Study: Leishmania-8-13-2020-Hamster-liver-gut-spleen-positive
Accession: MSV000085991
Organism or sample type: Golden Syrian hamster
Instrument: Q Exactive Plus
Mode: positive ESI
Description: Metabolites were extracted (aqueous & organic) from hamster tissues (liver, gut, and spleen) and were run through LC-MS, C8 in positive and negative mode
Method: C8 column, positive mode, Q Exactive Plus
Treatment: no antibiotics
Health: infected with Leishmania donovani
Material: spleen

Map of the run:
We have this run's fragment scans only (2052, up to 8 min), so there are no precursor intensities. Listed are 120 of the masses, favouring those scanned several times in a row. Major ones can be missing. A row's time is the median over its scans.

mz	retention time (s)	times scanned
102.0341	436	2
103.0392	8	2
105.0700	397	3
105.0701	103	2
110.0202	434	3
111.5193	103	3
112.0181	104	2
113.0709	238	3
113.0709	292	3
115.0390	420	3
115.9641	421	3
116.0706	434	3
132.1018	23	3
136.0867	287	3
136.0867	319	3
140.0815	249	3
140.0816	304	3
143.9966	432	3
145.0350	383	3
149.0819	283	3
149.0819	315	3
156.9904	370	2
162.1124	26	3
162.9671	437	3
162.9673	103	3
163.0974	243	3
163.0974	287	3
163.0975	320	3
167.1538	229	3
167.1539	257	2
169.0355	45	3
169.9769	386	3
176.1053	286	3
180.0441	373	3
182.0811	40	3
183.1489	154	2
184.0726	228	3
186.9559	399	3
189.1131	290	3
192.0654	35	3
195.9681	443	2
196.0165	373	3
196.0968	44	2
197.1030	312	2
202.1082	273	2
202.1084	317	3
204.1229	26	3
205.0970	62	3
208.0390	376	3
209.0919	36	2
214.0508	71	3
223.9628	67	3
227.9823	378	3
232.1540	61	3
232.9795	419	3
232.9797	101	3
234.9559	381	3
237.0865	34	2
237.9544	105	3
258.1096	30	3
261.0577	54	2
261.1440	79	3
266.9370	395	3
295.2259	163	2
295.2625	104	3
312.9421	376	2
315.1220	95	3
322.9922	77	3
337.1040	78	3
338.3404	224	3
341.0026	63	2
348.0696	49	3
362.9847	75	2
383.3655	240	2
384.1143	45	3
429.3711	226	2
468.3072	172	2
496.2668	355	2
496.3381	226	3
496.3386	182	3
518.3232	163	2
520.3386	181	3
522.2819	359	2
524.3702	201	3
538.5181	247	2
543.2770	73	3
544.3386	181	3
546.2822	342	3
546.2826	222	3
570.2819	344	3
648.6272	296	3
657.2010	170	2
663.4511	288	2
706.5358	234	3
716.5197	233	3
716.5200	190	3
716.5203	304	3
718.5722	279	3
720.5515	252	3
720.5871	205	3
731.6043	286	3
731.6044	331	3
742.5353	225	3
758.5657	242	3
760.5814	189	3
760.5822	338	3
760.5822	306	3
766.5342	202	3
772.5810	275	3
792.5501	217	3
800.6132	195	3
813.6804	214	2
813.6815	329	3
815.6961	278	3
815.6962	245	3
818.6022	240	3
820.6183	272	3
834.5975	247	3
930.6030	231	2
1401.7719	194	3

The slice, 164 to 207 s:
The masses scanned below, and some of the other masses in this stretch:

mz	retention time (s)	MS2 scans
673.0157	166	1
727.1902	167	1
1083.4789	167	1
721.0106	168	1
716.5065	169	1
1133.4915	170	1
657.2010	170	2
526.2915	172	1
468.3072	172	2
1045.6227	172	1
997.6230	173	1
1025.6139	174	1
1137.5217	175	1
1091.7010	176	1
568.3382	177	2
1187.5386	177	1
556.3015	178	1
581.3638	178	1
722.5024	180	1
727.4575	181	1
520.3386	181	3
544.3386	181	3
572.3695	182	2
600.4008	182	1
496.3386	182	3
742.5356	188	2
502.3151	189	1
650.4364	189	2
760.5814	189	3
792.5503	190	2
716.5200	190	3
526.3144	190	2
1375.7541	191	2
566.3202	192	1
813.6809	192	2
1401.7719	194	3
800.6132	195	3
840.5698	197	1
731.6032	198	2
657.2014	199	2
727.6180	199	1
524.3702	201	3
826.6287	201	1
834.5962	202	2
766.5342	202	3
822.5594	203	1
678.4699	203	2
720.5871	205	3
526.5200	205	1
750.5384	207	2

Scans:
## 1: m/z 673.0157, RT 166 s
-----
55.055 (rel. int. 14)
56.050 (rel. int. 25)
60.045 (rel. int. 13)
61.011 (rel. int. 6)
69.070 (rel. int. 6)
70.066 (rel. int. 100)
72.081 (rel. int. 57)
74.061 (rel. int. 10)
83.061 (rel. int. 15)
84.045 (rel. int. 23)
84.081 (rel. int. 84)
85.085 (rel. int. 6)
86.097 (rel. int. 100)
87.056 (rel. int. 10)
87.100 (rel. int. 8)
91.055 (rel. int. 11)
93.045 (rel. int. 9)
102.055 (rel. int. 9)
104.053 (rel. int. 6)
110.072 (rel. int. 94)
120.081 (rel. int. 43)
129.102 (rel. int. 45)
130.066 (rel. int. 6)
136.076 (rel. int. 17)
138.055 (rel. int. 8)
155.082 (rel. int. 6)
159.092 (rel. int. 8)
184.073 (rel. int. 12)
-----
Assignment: By mass alone: 159.092 C10H11N2+, 136.076 C8H10NO+, 130.066 C9H8N+, 120.081 C8H10N+, 102.055 C4H8NO2+, 93.045 C5H5N2+, 91.055 C7H7+, 87.056 C3H7N2O+, 86.097 C5H12N+, 84.081 C5H10N+, 84.045 C4H6NO+, 83.061 C4H7N2+, 74.061 C3H8NO+, 72.081 C4H10N+, 70.066 C4H8N+, 69.070 C5H9+, 60.045 C2H6NO+, 56.050 C3H6N+, 55.055 C4H7+. No formula scored well. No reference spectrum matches.

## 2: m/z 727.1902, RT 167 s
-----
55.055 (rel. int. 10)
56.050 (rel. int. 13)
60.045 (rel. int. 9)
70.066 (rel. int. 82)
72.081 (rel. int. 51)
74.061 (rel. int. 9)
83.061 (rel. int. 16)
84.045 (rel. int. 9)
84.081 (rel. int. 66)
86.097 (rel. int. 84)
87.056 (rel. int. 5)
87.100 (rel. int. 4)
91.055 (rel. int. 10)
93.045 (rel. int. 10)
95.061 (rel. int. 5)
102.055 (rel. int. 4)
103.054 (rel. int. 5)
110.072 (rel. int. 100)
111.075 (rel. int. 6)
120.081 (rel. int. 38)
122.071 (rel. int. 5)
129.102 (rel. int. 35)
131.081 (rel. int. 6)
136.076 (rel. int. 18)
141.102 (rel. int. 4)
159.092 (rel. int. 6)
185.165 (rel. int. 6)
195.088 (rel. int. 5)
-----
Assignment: By mass alone: 159.092 C10H11N2+, 131.081 C5H11N2O2+, 120.081 C8H10N+, 110.072 C5H8N3+, 103.054 C8H7+, 95.061 C5H7N2+, 93.045 C5H5N2+, 91.055 C7H7+, 87.056 C3H7N2O+, 86.097 C5H12N+, 84.081 C5H10N+, 84.045 C4H6NO+, 83.061 C4H7N2+, 74.061 C3H8NO+, 72.081 C4H10N+, 70.066 C4H8N+, 60.045 C2H6NO+, 56.050 C3H6N+, 55.055 C4H7+. Candidate ion formulas, none certain: C22H40N4O21P+, score 0.12. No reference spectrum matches.

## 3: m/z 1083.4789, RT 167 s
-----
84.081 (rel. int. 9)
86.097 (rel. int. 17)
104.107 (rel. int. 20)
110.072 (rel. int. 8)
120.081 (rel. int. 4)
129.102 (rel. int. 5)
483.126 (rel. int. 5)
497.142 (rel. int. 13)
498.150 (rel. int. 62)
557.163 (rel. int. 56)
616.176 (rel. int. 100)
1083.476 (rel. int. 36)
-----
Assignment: By mass alone: 104.107 C5H14NO+, 86.097 C5H12N+, 84.081 C5H10N+. No formula scored well. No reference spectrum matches.

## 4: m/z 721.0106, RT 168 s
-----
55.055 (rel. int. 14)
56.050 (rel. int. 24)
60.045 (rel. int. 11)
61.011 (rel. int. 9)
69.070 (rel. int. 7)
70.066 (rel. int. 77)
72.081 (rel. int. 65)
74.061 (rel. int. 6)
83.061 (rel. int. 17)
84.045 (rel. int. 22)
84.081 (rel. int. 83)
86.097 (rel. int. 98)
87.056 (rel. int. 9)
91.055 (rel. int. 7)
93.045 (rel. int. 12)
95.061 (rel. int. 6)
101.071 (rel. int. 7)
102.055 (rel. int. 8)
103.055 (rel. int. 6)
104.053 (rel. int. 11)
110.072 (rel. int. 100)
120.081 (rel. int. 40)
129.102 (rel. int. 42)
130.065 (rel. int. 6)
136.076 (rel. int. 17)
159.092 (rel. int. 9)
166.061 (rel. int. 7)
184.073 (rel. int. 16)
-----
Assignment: By mass alone: 159.092 C10H11N2+, 130.065 C9H8N+, 120.081 C8H10N+, 103.055 C8H7+, 102.055 C4H8NO2+, 101.071 C4H9N2O+, 95.061 C5H7N2+, 93.045 C5H5N2+, 91.055 C7H7+, 87.056 C3H7N2O+, 86.097 C5H12N+, 84.081 C5H10N+, 84.045 C4H6NO+, 83.061 C4H7N2+, 74.061 C3H8NO+, 72.081 C4H10N+, 70.066 C4H8N+, 69.070 C5H9+, 60.045 C2H6NO+, 56.050 C3H6N+, 55.055 C4H7+. No formula scored well. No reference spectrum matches.

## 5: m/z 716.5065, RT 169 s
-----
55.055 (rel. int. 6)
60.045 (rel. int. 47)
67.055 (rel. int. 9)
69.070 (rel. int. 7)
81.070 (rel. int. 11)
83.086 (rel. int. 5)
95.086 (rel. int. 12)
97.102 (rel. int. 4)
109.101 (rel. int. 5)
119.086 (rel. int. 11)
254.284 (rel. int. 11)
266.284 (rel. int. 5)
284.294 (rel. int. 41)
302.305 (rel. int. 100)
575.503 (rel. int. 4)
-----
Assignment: Candidate ion formulas, none certain: C42H70NO8+, score 0.63. If right, neutral C42H69NO8, [M+H]+. If C42H70NO8+: assigned product ions: 575.503 C37H67O4+, 302.305 C18H40NO2+, 284.294 C18H38NO+, 266.284 C18H36N+, 254.284 C17H36N+, 119.086 C9H11+, 109.101 C8H13+, 97.102 C7H13+, 95.086 C7H11+, 83.086 C6H11+, 81.070 C6H9+, 69.070 C5H9+, 67.055 C5H7+, 60.045 C2H6NO+, 55.055 C4H7+. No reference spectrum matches.

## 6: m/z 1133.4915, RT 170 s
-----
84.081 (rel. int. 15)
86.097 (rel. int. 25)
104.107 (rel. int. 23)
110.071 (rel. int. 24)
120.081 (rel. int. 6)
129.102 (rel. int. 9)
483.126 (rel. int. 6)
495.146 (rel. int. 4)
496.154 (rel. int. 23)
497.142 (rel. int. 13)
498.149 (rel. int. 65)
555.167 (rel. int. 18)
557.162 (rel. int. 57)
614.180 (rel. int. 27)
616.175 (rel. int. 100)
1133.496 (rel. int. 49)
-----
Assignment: By mass alone: 120.081 C8H10N+, 110.071 C5H8N3+, 104.107 C5H14NO+, 86.097 C5H12N+, 84.081 C5H10N+. No formula scored well. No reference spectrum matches.

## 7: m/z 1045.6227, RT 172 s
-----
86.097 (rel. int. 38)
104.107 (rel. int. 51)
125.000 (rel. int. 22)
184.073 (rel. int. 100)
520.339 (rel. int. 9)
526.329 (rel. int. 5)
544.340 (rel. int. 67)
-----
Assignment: By mass alone: 104.107 C5H14NO+, 86.097 C5H12N+. No formula scored well. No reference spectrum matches.

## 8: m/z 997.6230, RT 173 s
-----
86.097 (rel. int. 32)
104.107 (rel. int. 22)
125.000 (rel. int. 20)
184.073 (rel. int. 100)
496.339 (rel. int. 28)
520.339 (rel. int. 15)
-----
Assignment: By mass alone: 104.107 C5H14NO+, 86.097 C5H12N+. No formula scored well. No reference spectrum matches.

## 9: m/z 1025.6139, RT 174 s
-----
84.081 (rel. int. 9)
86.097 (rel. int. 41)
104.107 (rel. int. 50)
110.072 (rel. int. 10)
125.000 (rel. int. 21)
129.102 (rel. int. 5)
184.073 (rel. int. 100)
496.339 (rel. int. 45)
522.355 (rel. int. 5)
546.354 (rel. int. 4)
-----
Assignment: By mass alone: 104.107 C5H14NO+, 86.097 C5H12N+, 84.081 C5H10N+. No formula scored well. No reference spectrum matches.

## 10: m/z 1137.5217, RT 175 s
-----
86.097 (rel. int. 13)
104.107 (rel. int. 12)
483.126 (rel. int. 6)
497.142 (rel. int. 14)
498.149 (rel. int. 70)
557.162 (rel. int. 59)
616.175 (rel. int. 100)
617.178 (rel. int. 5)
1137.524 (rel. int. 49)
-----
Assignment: By mass alone: 104.107 C5H14NO+, 86.097 C5H12N+. No formula scored well. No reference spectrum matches.

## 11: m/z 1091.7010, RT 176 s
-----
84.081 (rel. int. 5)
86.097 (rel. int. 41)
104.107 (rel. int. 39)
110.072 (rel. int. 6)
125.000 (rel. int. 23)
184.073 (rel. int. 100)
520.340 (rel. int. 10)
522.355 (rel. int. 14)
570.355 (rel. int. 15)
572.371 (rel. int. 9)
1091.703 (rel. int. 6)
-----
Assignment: Best ion formula, uncertain: C56H105N2O14P2+. Another ion of the same compound would help confirm this.
Assigned peaks: 1091.703: precursor; 184.073: C5H15NO4P+; 125.000: C2H6O4P+; 104.107: C5H14NO+; 86.097: C5H12N+; 84.081: C5H10N+

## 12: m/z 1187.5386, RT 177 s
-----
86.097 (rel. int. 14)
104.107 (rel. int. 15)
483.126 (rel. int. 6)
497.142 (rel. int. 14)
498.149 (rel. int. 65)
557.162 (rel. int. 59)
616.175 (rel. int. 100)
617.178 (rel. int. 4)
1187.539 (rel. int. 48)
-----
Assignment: By mass alone: 104.107 C5H14NO+, 86.097 C5H12N+. No formula scored well. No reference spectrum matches.

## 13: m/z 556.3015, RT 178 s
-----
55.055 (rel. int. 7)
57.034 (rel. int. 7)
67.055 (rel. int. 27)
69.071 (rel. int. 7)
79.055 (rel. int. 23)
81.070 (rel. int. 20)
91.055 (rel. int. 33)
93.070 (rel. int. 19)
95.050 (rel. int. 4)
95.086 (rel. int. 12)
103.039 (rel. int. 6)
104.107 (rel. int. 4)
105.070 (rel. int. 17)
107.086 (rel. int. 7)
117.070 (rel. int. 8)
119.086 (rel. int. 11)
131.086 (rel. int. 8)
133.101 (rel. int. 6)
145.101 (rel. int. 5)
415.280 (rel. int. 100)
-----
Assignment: Composition C28H47NO8P+; not identified further.
Assigned peaks: 145.101: C11H13+; 133.101: C10H13+; 131.086: C10H11+; 119.086: C9H11+; 117.070: C9H9+; 107.086: C8H11+; 105.070: C8H9+; 104.107: C5H14NO+; 103.039: C4H7O3+; 95.086: C7H11+; 95.050: C6H7O+; 93.070: C7H9+; 91.055: C7H7+; 81.070: C6H9+; 79.055: C6H7+; 69.071: C5H9+; 67.055: C5H7+; 57.034: C3H5O+; 55.055: C4H7+

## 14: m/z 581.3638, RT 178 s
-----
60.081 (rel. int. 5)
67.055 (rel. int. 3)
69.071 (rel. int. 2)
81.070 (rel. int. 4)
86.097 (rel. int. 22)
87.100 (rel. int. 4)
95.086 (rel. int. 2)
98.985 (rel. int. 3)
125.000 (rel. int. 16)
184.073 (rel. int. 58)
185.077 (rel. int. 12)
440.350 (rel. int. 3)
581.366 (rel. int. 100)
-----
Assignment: By mass alone: 86.097 C5H12N+, 81.070 C6H9+, 60.081 C3H10N+. No formula scored well. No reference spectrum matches.

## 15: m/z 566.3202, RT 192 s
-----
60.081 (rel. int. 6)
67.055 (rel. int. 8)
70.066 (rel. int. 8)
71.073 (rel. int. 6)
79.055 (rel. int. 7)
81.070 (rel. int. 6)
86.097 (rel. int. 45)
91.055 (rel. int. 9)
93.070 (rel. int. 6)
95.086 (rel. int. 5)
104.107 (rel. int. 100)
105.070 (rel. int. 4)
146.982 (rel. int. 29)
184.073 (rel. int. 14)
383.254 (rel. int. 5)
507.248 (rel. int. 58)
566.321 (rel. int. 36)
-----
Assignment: Tentatively the lipid LPC 20:4 (C28H50NO7P, [M+Na]+).
Assigned peaks: 566.321: precursor; 507.248: C25H41NaO7P+ loss of C3H9N; 146.982: C2H5NaO4P+; 105.070: C8H9+; 104.107: C5H14NO+; 95.086: C7H11+; 93.070: C7H9+; 91.055: C7H7+; 86.097: C5H12N+; 81.070: C6H9+; 79.055: C6H7+; 70.066: C4H8N+; 67.055: C5H7+; 60.081: C3H10N+

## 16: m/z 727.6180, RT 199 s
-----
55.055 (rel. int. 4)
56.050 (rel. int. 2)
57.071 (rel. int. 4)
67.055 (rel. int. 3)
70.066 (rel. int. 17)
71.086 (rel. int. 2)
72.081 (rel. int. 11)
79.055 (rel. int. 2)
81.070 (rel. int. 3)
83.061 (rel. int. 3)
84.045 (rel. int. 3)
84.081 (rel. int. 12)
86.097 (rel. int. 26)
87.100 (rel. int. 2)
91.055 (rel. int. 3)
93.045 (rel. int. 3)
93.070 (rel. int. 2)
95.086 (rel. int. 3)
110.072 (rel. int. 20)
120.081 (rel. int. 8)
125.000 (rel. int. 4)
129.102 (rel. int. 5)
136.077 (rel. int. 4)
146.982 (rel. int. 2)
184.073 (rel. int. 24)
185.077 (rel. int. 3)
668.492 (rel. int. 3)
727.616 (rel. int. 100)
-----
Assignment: By mass alone: 136.077 C8H10NO+, 120.081 C8H10N+, 110.072 C5H8N3+, 95.086 C7H11+, 93.070 C7H9+, 93.045 C5H5N2+, 91.055 C7H7+, 86.097 C5H12N+, 84.081 C5H10N+, 84.045 C4H6NO+, 83.061 C4H7N2+, 81.070 C6H9+, 79.055 C6H7+, 72.081 C4H10N+, 71.086 C5H11+, 70.066 C4H8N+, 67.055 C5H7+, 57.071 C4H9+, 56.050 C3H6N+, 55.055 C4H7+. No formula scored well. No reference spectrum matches.

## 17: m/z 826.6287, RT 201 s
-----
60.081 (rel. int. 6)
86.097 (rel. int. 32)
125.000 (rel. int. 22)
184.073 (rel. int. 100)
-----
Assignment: Best ion formula, uncertain: C47H89NO8P+. Class: Glycerophospholipids.
Assigned peaks: 184.073: C5H15NO4P+; 125.000: C2H6O4P+; 86.097: C5H12N+; 60.081: C3H10N+

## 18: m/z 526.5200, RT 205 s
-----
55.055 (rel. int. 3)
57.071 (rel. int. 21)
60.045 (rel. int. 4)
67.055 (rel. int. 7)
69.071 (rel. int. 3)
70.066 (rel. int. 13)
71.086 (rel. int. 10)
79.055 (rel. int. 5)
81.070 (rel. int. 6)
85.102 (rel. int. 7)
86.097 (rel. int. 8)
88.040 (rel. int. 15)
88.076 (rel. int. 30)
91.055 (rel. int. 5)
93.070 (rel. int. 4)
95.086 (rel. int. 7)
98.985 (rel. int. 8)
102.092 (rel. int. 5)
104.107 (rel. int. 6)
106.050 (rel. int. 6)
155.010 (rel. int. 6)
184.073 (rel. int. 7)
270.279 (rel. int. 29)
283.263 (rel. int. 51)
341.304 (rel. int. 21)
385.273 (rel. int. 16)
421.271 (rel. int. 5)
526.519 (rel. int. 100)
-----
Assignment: Best ion formula, uncertain: C33H68NO3+. A better scan would help confirm this.
Assigned peaks: 526.519: precursor; 341.304: C21H41O3+ loss of C12H27N; 283.263: C18H35O2+; 270.279: C17H36NO+; 95.086: C7H11+; 93.070: C7H9+; 91.055: C7H7+; 85.102: C6H13+; 81.070: C6H9+; 79.055: C6H7+; 71.086: C5H11+; 69.071: C5H9+; 67.055: C5H7+; 57.071: C4H9+; 55.055: C4H7+

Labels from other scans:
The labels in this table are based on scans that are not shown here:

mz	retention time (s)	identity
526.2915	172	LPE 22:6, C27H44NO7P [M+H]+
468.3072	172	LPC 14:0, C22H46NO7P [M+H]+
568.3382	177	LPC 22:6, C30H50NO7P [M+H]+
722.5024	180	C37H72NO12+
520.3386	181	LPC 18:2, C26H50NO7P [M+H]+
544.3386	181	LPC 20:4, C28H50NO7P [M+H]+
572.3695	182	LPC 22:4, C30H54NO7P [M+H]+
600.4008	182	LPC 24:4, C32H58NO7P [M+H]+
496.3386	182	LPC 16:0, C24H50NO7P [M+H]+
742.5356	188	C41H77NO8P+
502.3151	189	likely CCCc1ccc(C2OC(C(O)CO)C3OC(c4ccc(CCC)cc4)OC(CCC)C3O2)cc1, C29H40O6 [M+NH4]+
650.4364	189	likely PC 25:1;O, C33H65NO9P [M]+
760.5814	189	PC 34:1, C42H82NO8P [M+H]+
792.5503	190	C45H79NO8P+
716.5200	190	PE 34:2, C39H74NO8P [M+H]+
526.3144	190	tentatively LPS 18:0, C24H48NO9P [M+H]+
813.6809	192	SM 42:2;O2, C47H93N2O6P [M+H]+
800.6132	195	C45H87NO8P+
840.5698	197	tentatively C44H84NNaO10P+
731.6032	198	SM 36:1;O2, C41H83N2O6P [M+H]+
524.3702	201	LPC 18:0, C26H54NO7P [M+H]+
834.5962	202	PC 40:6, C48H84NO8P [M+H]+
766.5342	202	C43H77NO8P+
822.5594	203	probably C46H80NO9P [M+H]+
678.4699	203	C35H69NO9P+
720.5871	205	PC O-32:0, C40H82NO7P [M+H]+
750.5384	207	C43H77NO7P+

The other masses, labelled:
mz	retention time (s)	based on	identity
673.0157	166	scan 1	unknown
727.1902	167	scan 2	unknown
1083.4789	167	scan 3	unknown
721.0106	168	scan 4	unknown
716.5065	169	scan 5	unknown
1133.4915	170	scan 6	unknown
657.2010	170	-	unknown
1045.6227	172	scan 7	unknown
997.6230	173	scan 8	unknown
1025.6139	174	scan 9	unknown
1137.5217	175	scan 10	unknown
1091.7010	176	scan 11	tentatively C56H105N2O14P2+
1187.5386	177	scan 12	unknown
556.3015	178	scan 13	C28H47NO8P+
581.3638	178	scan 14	unknown
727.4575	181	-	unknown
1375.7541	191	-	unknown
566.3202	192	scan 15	tentatively LPC 20:4, C28H50NO7P [M+Na]+
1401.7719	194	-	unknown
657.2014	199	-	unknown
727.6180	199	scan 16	unknown
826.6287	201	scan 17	tentatively C47H89NO8P+
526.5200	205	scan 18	tentatively C33H68NO3+